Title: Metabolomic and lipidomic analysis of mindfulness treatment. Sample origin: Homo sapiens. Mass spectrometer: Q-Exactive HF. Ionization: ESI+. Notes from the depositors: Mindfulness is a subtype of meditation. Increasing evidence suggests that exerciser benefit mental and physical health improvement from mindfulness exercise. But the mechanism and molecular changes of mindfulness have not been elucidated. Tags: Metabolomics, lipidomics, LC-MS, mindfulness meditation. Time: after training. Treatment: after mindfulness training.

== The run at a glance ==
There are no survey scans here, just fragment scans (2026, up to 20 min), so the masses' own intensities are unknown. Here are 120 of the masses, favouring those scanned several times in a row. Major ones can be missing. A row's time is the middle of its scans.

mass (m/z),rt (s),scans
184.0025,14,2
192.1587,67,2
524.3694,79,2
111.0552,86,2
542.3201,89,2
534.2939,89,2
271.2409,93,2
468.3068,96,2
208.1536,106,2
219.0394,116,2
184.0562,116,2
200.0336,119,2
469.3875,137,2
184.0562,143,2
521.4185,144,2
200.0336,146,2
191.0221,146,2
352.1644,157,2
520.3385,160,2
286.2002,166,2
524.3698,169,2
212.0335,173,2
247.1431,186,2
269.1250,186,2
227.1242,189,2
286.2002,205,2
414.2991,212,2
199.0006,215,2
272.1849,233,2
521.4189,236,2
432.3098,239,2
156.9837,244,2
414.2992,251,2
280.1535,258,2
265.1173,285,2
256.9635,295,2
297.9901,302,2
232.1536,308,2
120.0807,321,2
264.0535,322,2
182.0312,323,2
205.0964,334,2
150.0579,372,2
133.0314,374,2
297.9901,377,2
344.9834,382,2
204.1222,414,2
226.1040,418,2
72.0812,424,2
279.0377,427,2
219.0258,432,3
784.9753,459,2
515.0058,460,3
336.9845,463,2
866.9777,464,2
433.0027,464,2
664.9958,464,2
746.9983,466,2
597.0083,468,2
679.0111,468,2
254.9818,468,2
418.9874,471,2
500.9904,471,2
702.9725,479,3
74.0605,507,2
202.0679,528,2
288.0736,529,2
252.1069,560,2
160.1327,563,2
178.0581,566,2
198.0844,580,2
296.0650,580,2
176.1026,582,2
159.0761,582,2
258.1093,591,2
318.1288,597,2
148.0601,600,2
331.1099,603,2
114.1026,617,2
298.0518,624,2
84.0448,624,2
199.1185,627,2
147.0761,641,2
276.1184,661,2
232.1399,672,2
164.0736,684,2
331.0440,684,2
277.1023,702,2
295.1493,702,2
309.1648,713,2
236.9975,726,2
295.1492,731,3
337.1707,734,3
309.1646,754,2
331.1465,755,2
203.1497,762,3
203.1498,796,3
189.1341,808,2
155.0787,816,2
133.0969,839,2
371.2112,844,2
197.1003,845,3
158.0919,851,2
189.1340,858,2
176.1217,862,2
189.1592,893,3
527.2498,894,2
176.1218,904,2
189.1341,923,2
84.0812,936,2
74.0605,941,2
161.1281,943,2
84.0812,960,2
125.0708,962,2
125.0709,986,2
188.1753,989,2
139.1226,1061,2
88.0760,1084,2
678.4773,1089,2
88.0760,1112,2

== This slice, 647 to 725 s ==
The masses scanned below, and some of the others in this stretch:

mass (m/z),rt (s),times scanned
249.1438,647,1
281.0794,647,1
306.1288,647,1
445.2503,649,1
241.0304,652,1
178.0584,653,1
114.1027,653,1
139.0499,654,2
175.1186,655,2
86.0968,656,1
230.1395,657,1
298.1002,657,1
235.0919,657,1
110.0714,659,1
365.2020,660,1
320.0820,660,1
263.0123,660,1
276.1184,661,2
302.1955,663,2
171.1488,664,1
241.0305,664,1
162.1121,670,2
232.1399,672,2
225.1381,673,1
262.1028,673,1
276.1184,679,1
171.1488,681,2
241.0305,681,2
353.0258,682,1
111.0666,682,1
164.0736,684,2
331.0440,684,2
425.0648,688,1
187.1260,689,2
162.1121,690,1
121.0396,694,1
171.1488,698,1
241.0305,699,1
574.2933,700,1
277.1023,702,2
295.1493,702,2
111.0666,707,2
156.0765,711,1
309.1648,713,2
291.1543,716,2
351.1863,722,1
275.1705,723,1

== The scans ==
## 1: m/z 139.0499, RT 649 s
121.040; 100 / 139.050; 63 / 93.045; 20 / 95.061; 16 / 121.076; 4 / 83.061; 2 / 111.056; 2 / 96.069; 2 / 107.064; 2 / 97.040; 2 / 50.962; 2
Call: Level 2: Urocanic acid | C6H6N2O2 | [M+H]+ | O=C(O)C=Cc1cnc[nH]1 A positional isomer or stereoisomer could give the same spectrum.
Fragment ions:
  93.045 = C5H5N2+
  95.061 = C5H7N2+
  97.040 = C4H5N2O+
  121.040 = C6H5N2O+
  139.050 = C6H7N2O2+ precursor

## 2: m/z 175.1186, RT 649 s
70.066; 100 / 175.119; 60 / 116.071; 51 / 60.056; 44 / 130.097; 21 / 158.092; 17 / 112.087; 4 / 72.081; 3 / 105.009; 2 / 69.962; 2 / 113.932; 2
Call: Arginine, C6H14N4O2, [M+H]+, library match (level 2). SMILES N=C(N)NCCCC(N)C(=O)O.
Fragment ions:
  70.066 = C4H8N+
  72.081 = C4H10N+
  112.087 = C5H10N3+
  116.071 = C5H10NO2+ from *CCCC(N)C(=O)O
  130.097 = C5H12N3O+
  158.092 = C6H12N3O2+
  175.119 = C6H15N4O2+ precursor

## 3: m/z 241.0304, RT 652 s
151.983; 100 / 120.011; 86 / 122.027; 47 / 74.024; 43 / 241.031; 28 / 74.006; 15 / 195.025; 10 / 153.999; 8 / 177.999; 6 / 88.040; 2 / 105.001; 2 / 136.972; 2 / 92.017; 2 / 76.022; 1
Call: C6H12N2O4S2, seen as [M+H]+. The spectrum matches Cystine, NC(CSSCC(N)C(=O)O)C(=O)O (MSI level 2). Regioisomers cannot be ruled out by MS2.
Fragment ions:
  74.006 = C2H4NS+
  74.024 = C2H4NO2+
  76.022 = C2H6NS+
  88.040 = C3H6NO2+
  92.017 = C2H6NOS+
  105.001 = C3H5O2S+
  120.011 = C3H6NO2S+
  122.027 = C3H8NO2S+
  136.972 = C3H5O2S2+
  151.983 = C3H6NO2S2+
  153.999 = C3H8NO2S2+
  177.999 = C5H8NO2S2+
  195.025 = C5H11N2O2S2+
  241.031 = C6H13N2O4S2+ precursor

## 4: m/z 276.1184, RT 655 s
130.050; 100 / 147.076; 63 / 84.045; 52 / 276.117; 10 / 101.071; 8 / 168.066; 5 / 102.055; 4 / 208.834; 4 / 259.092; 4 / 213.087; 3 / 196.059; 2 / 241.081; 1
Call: Ion formula C10H18N3O6+; adduct and structure open. Estimated probability 1.00. Class: Carboxylic acids and derivatives.
Fragment ions:
  84.045 = C4H6NO+
  101.071 = C4H9N2O+
  102.055 = C4H8NO2+
  130.050 = C5H8NO3+
  147.076 = C5H11N2O3+
  168.066 = C8H10NO3+
  276.117 = C10H18N3O6+ precursor

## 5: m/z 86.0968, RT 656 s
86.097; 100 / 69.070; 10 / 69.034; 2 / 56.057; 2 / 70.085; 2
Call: Ion formula C5H12N+; adduct and structure open. Estimated probability 0.90.
Fragment ions:
  69.070 = C5H9+
  86.097 = C5H12N+ precursor

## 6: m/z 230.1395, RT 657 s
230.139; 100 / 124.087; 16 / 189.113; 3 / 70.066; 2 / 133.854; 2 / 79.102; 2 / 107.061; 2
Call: Ion formula C12H16N5+; adduct and structure open. Estimated probability 0.98.
Fragment ions:
  70.066 = C4H8N+
  107.061 = C6H7N2+
  124.087 = C6H10N3+
  189.113 = C10H13N4+
  230.139 = C12H16N5+ precursor

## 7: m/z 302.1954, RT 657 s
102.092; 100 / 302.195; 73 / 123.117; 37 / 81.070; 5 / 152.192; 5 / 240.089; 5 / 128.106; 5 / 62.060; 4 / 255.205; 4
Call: Tentatively CC1(C)CC(OC(=O)CCC(=O)O)CC(C)(C)N1CCO or a related isomer (C15H27NO5, [M+H]+). Estimated probability 0.52.
Fragment ions:
  62.060 = C2H8NO+
  81.070 = C6H9+
  102.092 = C5H12NO+
  123.117 = C9H15+
  128.106 = C7H14NO+
  302.195 = C15H28NO5+ precursor
Candidates for C15H27NO5 [M+H]+, with the chance of each:
  CC1(C)CC(OC(=O)CCC(=O)O)CC(C)(C)N1CCO, p=38%
  CC1(C)CC(O)CC(C)(C)N1CCOC(=O)CCC(=O)O, p=5%
  CCON1C(C)(C)CC(OC(=O)CCC(=O)O)CC1(C)C, p=4%
  CC(O)N1C(C)(C)CC(OC(=O)CCC(=O)O)CC1(C)C, p=3%
  other, p=50%

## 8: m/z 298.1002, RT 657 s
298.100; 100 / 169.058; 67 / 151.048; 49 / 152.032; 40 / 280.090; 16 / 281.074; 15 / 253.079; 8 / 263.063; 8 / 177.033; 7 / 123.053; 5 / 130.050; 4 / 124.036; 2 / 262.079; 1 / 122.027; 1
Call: Likely gamma-Glutamylglutamine, NC(=O)CCC(NC(=O)CCC(N)C(=O)O)C(=O)O (C10H17N3O6, [M+Na]+). Estimated probability 0.85.
Fragment ions:
  123.053 = C4H8N2NaO+
  130.050 = C5H8NO3+
  151.048 = C5H8N2NaO2+
  152.032 = C5H7NNaO3+
  169.058 = C5H10N2NaO3+
  253.079 = C9H14N2NaO5+
  281.074 = C10H14N2NaO6+
  298.100 = C10H17N3NaO6+ precursor
Candidates for C10H17N3O6 [M+Na]+, with the chance of each:
  gamma-Glutamylglutamine, NC(=O)CCC(NC(=O)CCC(N)C(=O)O)C(=O)O, p=85%
  other, p=15%

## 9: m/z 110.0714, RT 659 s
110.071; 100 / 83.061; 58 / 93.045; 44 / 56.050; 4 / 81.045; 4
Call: Ion C5H8N3+, likely [M+H]+ of C5H7N3; structure open. Estimated probability 0.91.
Fragment ions:
  56.050 = C3H6N+
  81.045 = C4H5N2+
  83.061 = C4H7N2+
  93.045 = C5H5N2+
  110.071 = C5H8N3+ precursor
Candidates for C5H7N3 [M+H]+, with the chance of each:
  2-(1H-imidazol-5-yl)ethenamine, NC=Cc1cnc[nH]1, p=7%
  3,4-diaminopyridine, N=c1cc[nH]cc1N, p=4%
  other, p=89%

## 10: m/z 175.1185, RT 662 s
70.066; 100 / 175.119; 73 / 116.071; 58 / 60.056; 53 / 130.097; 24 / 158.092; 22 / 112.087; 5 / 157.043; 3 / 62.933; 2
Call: [M+H]+, C6H14N4O2, N=C(N)NCCCC(N)C(=O)O, Arginine [level 2].
Fragment ions:
  70.066 = C4H8N+
  116.071 = C5H10NO2+ from *CCCC(N)C(=O)O
  130.097 = C5H12N3O+
  158.092 = C6H12N3O2+
  175.119 = C6H15N4O2+ precursor

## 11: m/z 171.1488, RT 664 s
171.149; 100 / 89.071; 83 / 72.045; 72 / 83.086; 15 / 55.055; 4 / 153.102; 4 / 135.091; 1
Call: Ion C9H19N2O+, likely [M+H]+ of C9H18N2O; structure open. Estimated probability 0.90.
Fragment ions:
  55.055 = C4H7+
  72.045 = C3H6NO+
  83.086 = C6H11+
  89.071 = C3H9N2O+
  171.149 = C9H19N2O+ precursor
Candidates for C9H18N2O [M+H]+, with the chance of each:
  3-Cyclohexyl-1,1-dimethylurea, CN(C)C(=O)NC1CCCCC1, p=28%
  other, p=72%

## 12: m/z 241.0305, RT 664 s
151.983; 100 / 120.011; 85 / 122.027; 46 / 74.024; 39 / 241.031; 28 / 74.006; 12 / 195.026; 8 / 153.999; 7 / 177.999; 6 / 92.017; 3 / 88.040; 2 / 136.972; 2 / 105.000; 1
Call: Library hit: Cystine; C6H12N2O4S2; [M+H]+; NC(CSSCC(N)C(=O)O)C(=O)O. Stereochemistry is not determined.
Fragment ions:
  74.006 = C2H4NS+
  74.024 = C2H4NO2+
  88.040 = C3H6NO2+
  92.017 = C2H6NOS+
  105.000 = C3H5O2S+
  120.011 = C3H6NO2S+
  122.027 = C3H8NO2S+
  136.972 = C3H5O2S2+
  151.983 = C3H6NO2S2+
  153.999 = C3H8NO2S2+
  177.999 = C5H8NO2S2+
  195.026 = C5H11N2O2S2+
  241.031 = C6H13N2O4S2+ precursor

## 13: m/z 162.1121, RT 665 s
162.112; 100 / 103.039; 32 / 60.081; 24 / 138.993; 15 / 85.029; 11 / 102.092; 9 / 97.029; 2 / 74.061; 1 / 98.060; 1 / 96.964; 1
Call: Ion formula C7H16NO3+; adduct and structure open. Estimated probability 1.00.
Fragment ions:
  60.081 = C3H10N+
  74.061 = C3H8NO+
  85.029 = C4H5O2+
  102.092 = C5H12NO+
  103.039 = C4H7O3+
  162.112 = C7H16NO3+ precursor

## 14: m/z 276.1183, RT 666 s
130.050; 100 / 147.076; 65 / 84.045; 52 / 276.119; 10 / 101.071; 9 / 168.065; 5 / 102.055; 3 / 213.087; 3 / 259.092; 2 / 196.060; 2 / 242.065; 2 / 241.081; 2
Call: Comes out with scan 8, and together they fit one molecule, C10H17N3O6, as [M+Na]+ there and [M+H]+ here. That would make the ion C10H18N3O6+.
Fragment ions:
  84.045 = C4H6NO+
  101.071 = C4H9N2O+
  130.050 = C5H8NO3+
  147.076 = C5H11N2O3+
  168.065 = C8H10NO3+
  276.119 = C10H18N3O6+ precursor

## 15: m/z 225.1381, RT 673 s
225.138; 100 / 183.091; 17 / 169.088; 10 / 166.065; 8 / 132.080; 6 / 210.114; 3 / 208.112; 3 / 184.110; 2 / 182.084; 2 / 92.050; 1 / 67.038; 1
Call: Ion C15H17N2+, likely [M+H]+ of C15H16N2; structure open. Estimated probability 0.89.
Fragment ions:
  92.050 = C6H6N+
  132.080 = C9H10N+
  166.065 = C12H8N+
  169.088 = C12H11N+•
  182.084 = C12H10N2+•
  183.091 = C12H11N2+
  208.112 = C15H14N+
  225.138 = C15H17N2+ precursor

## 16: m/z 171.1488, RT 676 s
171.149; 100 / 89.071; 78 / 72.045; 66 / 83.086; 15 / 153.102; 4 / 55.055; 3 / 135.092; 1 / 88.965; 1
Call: Ion C9H19N2O+, likely [M+H]+ of C9H18N2O; structure open. Estimated probability 0.90.
Fragment ions:
  55.055 = C4H7+
  72.045 = C3H6NO+
  83.086 = C6H11+
  89.071 = C3H9N2O+
  171.149 = C9H19N2O+ precursor
Candidates for C9H18N2O [M+H]+, with the chance of each:
  3-Cyclohexyl-1,1-dimethylurea, CN(C)C(=O)NC1CCCCC1, p=28%
  other, p=72%

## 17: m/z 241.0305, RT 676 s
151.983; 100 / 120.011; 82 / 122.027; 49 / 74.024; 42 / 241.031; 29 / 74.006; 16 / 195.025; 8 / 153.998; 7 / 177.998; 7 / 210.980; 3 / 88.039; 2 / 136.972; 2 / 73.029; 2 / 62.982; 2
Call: Cystine, C6H12N2O4S2, [M+H]+, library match (level 2). SMILES NC(CSSCC(N)C(=O)O)C(=O)O.
Fragment ions:
  73.029 = C3H5O2+
  74.006 = C2H4NS+
  74.024 = C2H4NO2+
  88.039 = C3H6NO2+
  120.011 = C3H6NO2S+
  122.027 = C3H8NO2S+
  136.972 = C3H5O2S2+
  151.983 = C3H6NO2S2+
  153.998 = C3H8NO2S2+
  177.998 = C5H8NO2S2+
  195.025 = C5H11N2O2S2+
  241.031 = C6H13N2O4S2+ precursor

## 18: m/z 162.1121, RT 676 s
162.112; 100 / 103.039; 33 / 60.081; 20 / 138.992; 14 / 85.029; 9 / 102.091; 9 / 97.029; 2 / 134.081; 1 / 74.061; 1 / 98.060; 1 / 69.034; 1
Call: Ion formula C7H16NO3+; adduct and structure open. Estimated probability 1.00.
Fragment ions:
  60.081 = C3H10N+
  85.029 = C4H5O2+
  102.091 = C5H12NO+
  103.039 = C4H7O3+
  134.081 = C5H12NO3+
  162.112 = C7H16NO3+ precursor

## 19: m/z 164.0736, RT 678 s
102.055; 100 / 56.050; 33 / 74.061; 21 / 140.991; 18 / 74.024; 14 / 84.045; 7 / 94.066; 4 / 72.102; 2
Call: S-methylmethionine, C6H14NO2S, [M]+, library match (level 2). SMILES C[S+](C)CCC(N)C(=O)O No standard was run, so an isomer is possible.
Fragment ions:
  56.050 = C3H6N+
  74.024 = C2H4NO2+
  74.061 = C3H8NO+
  84.045 = C4H6NO+
  102.055 = C4H8NO2+ from *CCC(N)C(=O)O

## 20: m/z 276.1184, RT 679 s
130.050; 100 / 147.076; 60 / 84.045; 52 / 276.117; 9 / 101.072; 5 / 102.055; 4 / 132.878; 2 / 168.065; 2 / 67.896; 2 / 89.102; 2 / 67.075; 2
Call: Ion formula C10H18N3O6+; adduct and structure open. Estimated probability 1.00.
Fragment ions:
  84.045 = C4H6NO+
  101.072 = C4H9N2O+
  130.050 = C5H8NO3+
  147.076 = C5H11N2O3+
  276.117 = C10H18N3O6+ precursor

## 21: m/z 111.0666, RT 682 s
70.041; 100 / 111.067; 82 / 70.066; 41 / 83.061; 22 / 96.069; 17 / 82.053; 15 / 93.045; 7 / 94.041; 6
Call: Ion formula C4H7N4+; adduct and structure open. Estimated probability 0.99.
Fragment ions:
  94.041 = C4H4N3+
  111.067 = C4H7N4+ precursor

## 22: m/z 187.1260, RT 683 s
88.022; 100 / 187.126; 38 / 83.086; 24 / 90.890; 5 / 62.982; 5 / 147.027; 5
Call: Ion C9H19N2S+, likely [M+H]+ of C9H18N2S; structure open. Estimated probability 0.91.
Fragment ions:
  83.086 = C6H11+
  88.022 = C3H6NS+
  187.126 = C9H19N2S+ precursor
Candidates for C9H18N2S [M+H]+, with the chance of each:
  3-cyclohexyl-1,1-dimethylthiourea, CN(C)C(=S)NC1CCCCC1, p=22%
  1-cyclohexyl-3-ethylthiourea, CCNC(=S)NC1CCCCC1, p=4%
  other, p=74%

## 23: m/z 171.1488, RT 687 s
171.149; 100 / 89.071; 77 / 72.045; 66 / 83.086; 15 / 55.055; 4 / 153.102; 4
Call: Ion C9H19N2O+, likely [M+H]+ of C9H18N2O; structure open. Estimated probability 0.90.
Fragment ions:
  55.055 = C4H7+
  72.045 = C3H6NO+
  83.086 = C6H11+
  89.071 = C3H9N2O+
  171.149 = C9H19N2O+ precursor
Candidates for C9H18N2O [M+H]+, with the chance of each:
  3-Cyclohexyl-1,1-dimethylurea, CN(C)C(=O)NC1CCCCC1, p=28%
  other, p=72%

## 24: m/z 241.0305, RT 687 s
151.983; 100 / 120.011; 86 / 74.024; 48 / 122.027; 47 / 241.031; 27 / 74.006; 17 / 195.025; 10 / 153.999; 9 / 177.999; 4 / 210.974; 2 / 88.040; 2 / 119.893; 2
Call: C6H12N2O4S2, seen as [M+H]+. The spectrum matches Cystine, O=C(O)C(N)CSSCC(N)C(=O)O (MSI level 2).
Fragment ions:
  74.006 = C2H4NS+
  74.024 = C2H4NO2+
  88.040 = C3H6NO2+
  120.011 = C3H6NO2S+
  122.027 = C3H8NO2S+
  151.983 = C3H6NO2S2+
  153.999 = C3H8NO2S2+
  177.999 = C5H8NO2S2+
  241.031 = C6H13N2O4S2+ precursor

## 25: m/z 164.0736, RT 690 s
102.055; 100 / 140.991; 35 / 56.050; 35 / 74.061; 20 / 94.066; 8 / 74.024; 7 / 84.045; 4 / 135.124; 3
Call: S-methylmethionine, C6H14NO2S, [M]+, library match (level 2). SMILES C(C[S+](C)C)C(N)C(=O)O No standard was run, so an isomer is possible.
Fragment ions:
  56.050 = C3H6N+
  74.024 = C2H4NO2+
  74.061 = C3H8NO+
  84.045 = C4H6NO+
  102.055 = C4H8NO2+ from *CCC(N)C(=O)O

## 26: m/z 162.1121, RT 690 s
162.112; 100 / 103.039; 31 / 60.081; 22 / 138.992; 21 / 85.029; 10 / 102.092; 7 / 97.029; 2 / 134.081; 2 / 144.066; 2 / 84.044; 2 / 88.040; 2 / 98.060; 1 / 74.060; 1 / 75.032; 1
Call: Ion formula C7H16NO3+; adduct and structure open. Estimated probability 1.00.
Fragment ions:
  60.081 = C3H10N+
  84.044 = C4H6NO+
  85.029 = C4H5O2+
  88.040 = C3H6NO2+
  98.060 = C5H8NO+
  102.092 = C5H12NO+
  103.039 = C4H7O3+
  134.081 = C5H12NO3+
  162.112 = C7H16NO3+ precursor

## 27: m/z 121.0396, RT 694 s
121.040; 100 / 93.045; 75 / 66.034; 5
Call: Ion formula C6H5N2O+; adduct and structure open. Estimated probability 1.00.
Fragment ions:
  66.034 = C4H4N+
  93.045 = C5H5N2+
  121.040 = C6H5N2O+ precursor
Candidates for C6H4N2O [M+H]+, with the chance of each:
  2-formylpyrrole-1-carbonitrile, N#Cn1cccc1C=O, p=4%
  pyrrolo[1,2-a]imidazol-5-one, O=C1C=Cc2nccn21, p=4%
  5-formyl-1H-pyrrole-2-carbonitrile, N#Cc1ccc(C=O)[nH]1, p=4%
  other, p=88%

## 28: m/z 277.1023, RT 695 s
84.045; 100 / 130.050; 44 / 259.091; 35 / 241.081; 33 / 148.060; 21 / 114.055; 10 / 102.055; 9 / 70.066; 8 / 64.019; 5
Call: Ion C10H17N2O7+, likely [M+H]+ of C10H16N2O7; structure open. Estimated probability 0.93. Class: Carboxylic acids and derivatives.
Fragment ions:
  64.019 = C4H2N+
  70.066 = C4H8N+
  84.045 = C4H6NO+
  102.055 = C4H8NO2+
  114.055 = C5H8NO2+
  130.050 = C5H8NO3+
  148.060 = C5H10NO4+
  241.081 = C10H13N2O5+
Candidates for C10H16N2O7 [M+H]+, with the chance of each:
  Glu-glu, NC(CCC(=O)O)C(=O)NC(CCC(=O)O)C(=O)O, p=19%
  .gamma.-Glutamyl-L-glutamic Acid, NC(CCC(=O)NC(CCC(=O)O)C(=O)O)C(=O)O, p=4%
  other, p=77%

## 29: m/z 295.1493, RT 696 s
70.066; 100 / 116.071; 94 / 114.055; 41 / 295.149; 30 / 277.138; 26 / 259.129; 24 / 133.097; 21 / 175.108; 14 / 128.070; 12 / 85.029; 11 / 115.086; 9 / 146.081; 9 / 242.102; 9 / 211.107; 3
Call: Ion C11H23N2O7+, likely [M+H]+ of C11H22N2O7; structure open. Estimated probability 0.98.
Fragment ions:
  70.066 = C4H8N+
  85.029 = C4H5O2+
  114.055 = C5H8NO2+
  115.086 = C5H11N2O+
  116.071 = C5H10NO2+
  128.070 = C6H10NO2+
  133.097 = C5H13N2O2+
  146.081 = C6H12NO3+
  175.108 = C7H15N2O3+
  242.102 = C11H16NO5+
  259.129 = C11H19N2O5+
  295.149 = C11H23N2O7+ precursor

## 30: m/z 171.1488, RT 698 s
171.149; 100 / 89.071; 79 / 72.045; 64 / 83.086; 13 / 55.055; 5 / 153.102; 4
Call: Ion C9H19N2O+, likely [M+H]+ of C9H18N2O; structure open. Estimated probability 0.90.
Fragment ions:
  55.055 = C4H7+
  72.045 = C3H6NO+
  83.086 = C6H11+
  89.071 = C3H9N2O+
  171.149 = C9H19N2O+ precursor
Candidates for C9H18N2O [M+H]+, with the chance of each:
  3-Cyclohexyl-1,1-dimethylurea, CN(C)C(=O)NC1CCCCC1, p=28%
  other, p=72%

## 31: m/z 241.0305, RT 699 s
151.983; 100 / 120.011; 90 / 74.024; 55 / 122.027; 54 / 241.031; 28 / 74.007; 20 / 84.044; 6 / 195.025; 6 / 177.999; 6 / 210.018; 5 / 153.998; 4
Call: Level 2: Cystine | C6H12N2O4S2 | [M+H]+ | NC(CSSCC(N)C(=O)O)C(=O)O.
Fragment ions:
  74.007 = C2H4NS+
  74.024 = C2H4NO2+
  120.011 = C3H6NO2S+
  122.027 = C3H8NO2S+
  151.983 = C3H6NO2S2+
  153.998 = C3H8NO2S2+
  177.999 = C5H8NO2S2+
  195.025 = C5H11N2O2S2+
  241.031 = C6H13N2O4S2+ precursor

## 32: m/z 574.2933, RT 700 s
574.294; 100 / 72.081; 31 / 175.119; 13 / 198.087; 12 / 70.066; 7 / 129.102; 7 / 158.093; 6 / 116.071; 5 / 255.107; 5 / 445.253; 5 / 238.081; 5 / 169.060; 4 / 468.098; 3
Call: Ion C22H40N9O9+, likely [M+H]+ of C22H39N9O9; structure open. Estimated probability 0.95.
Fragment ions:
  70.066 = C4H8N+
  72.081 = C4H10N+
  116.071 = C5H10NO2+
  129.102 = C6H13N2O+
  158.093 = C6H12N3O2+
  175.119 = C6H15N4O2+
  198.087 = C8H12N3O3+
  238.081 = C8H10N6O3+•
  255.107 = C9H19O8+
  574.294 = C22H40N9O9+ precursor

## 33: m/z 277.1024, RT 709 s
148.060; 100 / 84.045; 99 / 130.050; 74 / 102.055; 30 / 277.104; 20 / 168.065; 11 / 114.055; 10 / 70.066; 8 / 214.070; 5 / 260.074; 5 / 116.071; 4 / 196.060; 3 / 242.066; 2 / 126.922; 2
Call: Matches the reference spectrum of .gamma.-Glutamyl-L-glutamic Acid. Formula C10H16N2O7, ion [M+H]+, structure NC(CCC(=O)NC(CCC(=O)O)C(=O)O)C(=O)O.
Fragment ions:
  70.066 = C4H8N+
  84.045 = C4H6NO+
  102.055 = C4H8NO2+ from *CCC(N)C(=O)O
  130.050 = C5H8NO3+ from *C(=O)CCC(N)C(=O)O
  148.060 = C5H10NO4+ from *NC(CCC(=O)O)C(=O)O
  168.065 = C8H10NO3+
  196.060 = C9H10NO4+
  214.070 = C9H12NO5+
  242.066 = C10H12NO6+
  277.104 = C10H17N2O7+ precursor

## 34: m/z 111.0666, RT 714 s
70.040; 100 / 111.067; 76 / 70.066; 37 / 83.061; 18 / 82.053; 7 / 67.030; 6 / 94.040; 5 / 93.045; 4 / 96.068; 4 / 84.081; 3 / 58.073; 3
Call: Ion formula C4H7N4+; adduct and structure open. Estimated probability 0.99.
Fragment ions:
  67.030 = C3H3N2+
  94.040 = C4H4N3+
  111.067 = C4H7N4+ precursor

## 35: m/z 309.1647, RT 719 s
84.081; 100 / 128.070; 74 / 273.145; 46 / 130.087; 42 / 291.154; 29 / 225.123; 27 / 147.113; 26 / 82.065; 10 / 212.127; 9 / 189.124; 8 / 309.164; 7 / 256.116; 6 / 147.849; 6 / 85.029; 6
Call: Level 3: C12H24N2O7 | [M+H]+ | fructosyl-lysine or isomer | NC(CCCCNCC(=O)C(O)C(O)C(O)CO)C(=O)O.
Fragment ions:
  82.065 = C5H8N+
  84.081 = C5H10N+
  85.029 = C4H5O2+
  128.070 = C6H10NO2+
  130.087 = C6H12NO2+
  147.113 = C6H15N2O2+
  225.123 = C11H17N2O3+
  273.145 = C12H21N2O5+
  309.164 = C12H25N2O7+ precursor

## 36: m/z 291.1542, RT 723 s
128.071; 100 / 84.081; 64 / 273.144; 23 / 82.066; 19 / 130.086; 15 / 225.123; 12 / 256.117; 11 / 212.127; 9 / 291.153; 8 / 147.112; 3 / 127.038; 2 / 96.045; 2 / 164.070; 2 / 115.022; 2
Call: Elutes with scan 35, and together they fit one molecule, C12H24N2O7, as [M+H]+ there and [M+H-H2O]+ here. The ion is then C12H23N2O6+.
Fragment ions:
  82.066 = C5H8N+
  84.081 = C5H10N+
  128.071 = C6H10NO2+
  130.086 = C6H12NO2+
  225.123 = C11H17N2O3+
  256.117 = C12H18NO5+
  273.144 = C12H21N2O5+
  291.153 = C12H23N2O6+ precursor

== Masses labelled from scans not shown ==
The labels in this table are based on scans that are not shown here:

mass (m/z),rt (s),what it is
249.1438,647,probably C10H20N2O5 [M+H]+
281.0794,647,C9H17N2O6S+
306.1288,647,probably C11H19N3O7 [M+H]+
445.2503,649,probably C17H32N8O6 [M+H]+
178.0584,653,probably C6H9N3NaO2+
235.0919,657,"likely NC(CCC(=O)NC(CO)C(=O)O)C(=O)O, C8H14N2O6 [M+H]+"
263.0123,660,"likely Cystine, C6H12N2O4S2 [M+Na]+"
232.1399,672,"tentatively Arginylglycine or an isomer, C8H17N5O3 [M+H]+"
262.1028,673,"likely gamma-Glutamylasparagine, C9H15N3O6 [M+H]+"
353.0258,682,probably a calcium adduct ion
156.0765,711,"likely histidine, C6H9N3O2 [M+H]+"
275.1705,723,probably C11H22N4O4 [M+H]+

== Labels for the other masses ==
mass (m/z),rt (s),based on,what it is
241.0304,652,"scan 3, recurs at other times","putatively Cystine, C6H12N2O4S2 [M+H]+ (perhaps background, or a peak's tail)"
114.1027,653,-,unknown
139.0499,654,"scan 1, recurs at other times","putatively Urocanic acid, C6H6N2O2 [M+H]+ (perhaps background, or a peak's tail)"
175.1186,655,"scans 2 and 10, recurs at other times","putatively Arginine, C6H14N4O2 [M+H]+ (perhaps background, or a peak's tail)"
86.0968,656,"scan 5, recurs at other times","C5H12N+ (perhaps background, or a peak's tail)"
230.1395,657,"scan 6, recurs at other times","C12H16N5+ (perhaps background, or a peak's tail)"
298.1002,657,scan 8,"likely gamma-Glutamylglutamine, C10H17N3O6 [M+Na]+"
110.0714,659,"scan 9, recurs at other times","probably C5H7N3 [M+H]+ (perhaps background, or a peak's tail)"
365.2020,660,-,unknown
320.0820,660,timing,probably [M+2Na-H]+ of the molecule that gives 298.1002 (likely gamma-Glutamylglutamine)
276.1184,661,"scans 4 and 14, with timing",probably [M+H]+ of the molecule that gives 298.1002 (likely gamma-Glutamylglutamine)
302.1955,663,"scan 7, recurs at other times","tentatively CC1(C)CC(OC(=O)CCC(=O)O)CC(C)(C)N1CCO or an isomer, C15H27NO5 [M+H]+, usually a lab contaminant (perhaps background, or a peak's tail)"
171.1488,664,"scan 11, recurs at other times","probably C9H18N2O [M+H]+ (perhaps background, or a peak's tail)"
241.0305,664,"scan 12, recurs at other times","putatively Cystine, C6H12N2O4S2 [M+H]+ (perhaps background, or a peak's tail)"
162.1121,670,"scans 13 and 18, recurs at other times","C7H16NO3+ (perhaps background, or a peak's tail)"
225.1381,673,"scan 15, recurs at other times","probably C15H16N2 [M+H]+ (perhaps background, or a peak's tail)"
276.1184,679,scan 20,C10H18N3O6+
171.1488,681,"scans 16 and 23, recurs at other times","probably C9H18N2O [M+H]+ (perhaps background, or a peak's tail)"
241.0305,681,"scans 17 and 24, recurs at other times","putatively Cystine, C6H12N2O4S2 [M+H]+ (perhaps background, or a peak's tail)"
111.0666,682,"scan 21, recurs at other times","C4H7N4+ (perhaps background, or a peak's tail)"
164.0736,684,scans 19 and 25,"putatively S-methylmethionine, C6H14NO2S [M]+"
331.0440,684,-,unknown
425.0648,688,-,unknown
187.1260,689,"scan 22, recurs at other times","probably C9H18N2S [M+H]+ (perhaps background, or a peak's tail)"
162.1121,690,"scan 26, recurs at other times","C7H16NO3+ (perhaps background, or a peak's tail)"
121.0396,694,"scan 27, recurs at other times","C6H5N2O+ (perhaps background, or a peak's tail)"
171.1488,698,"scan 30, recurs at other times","probably C9H18N2O [M+H]+ (perhaps background, or a peak's tail)"
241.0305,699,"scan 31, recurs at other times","putatively Cystine, C6H12N2O4S2 [M+H]+ (perhaps background, or a peak's tail)"
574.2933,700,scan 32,probably C22H39N9O9 [M+H]+
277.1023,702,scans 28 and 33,"putatively .gamma.-Glutamyl-L-glutamic Acid, C10H16N2O7 [M+H]+"
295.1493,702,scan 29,probably C11H22N2O7 [M+H]+
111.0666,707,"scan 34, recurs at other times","C4H7N4+ (perhaps background, or a peak's tail)"
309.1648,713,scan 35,"tentatively fructosyl-lysine or an isomer, C12H24N2O7 [M+H]+"
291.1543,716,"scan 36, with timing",probably [M+H-H2O]+ of the molecule that gives 309.1648 (tentatively fructosyl-lysine or an isomer)
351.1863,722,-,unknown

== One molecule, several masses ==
- At 657 s, 3 masses probably come from one molecule, likely gamma-Glutamylglutamine (C10H17N3O6): 298.1002 [M+Na]+, 276.1184 [M+H]+ and 320.0820 [M+2Na-H]+.
- At 713 s, 2 masses probably come from one molecule, tentatively fructosyl-lysine or an isomer (C12H24N2O7): 309.1648 [M+H]+ and 291.1543 [M+H-H2O]+.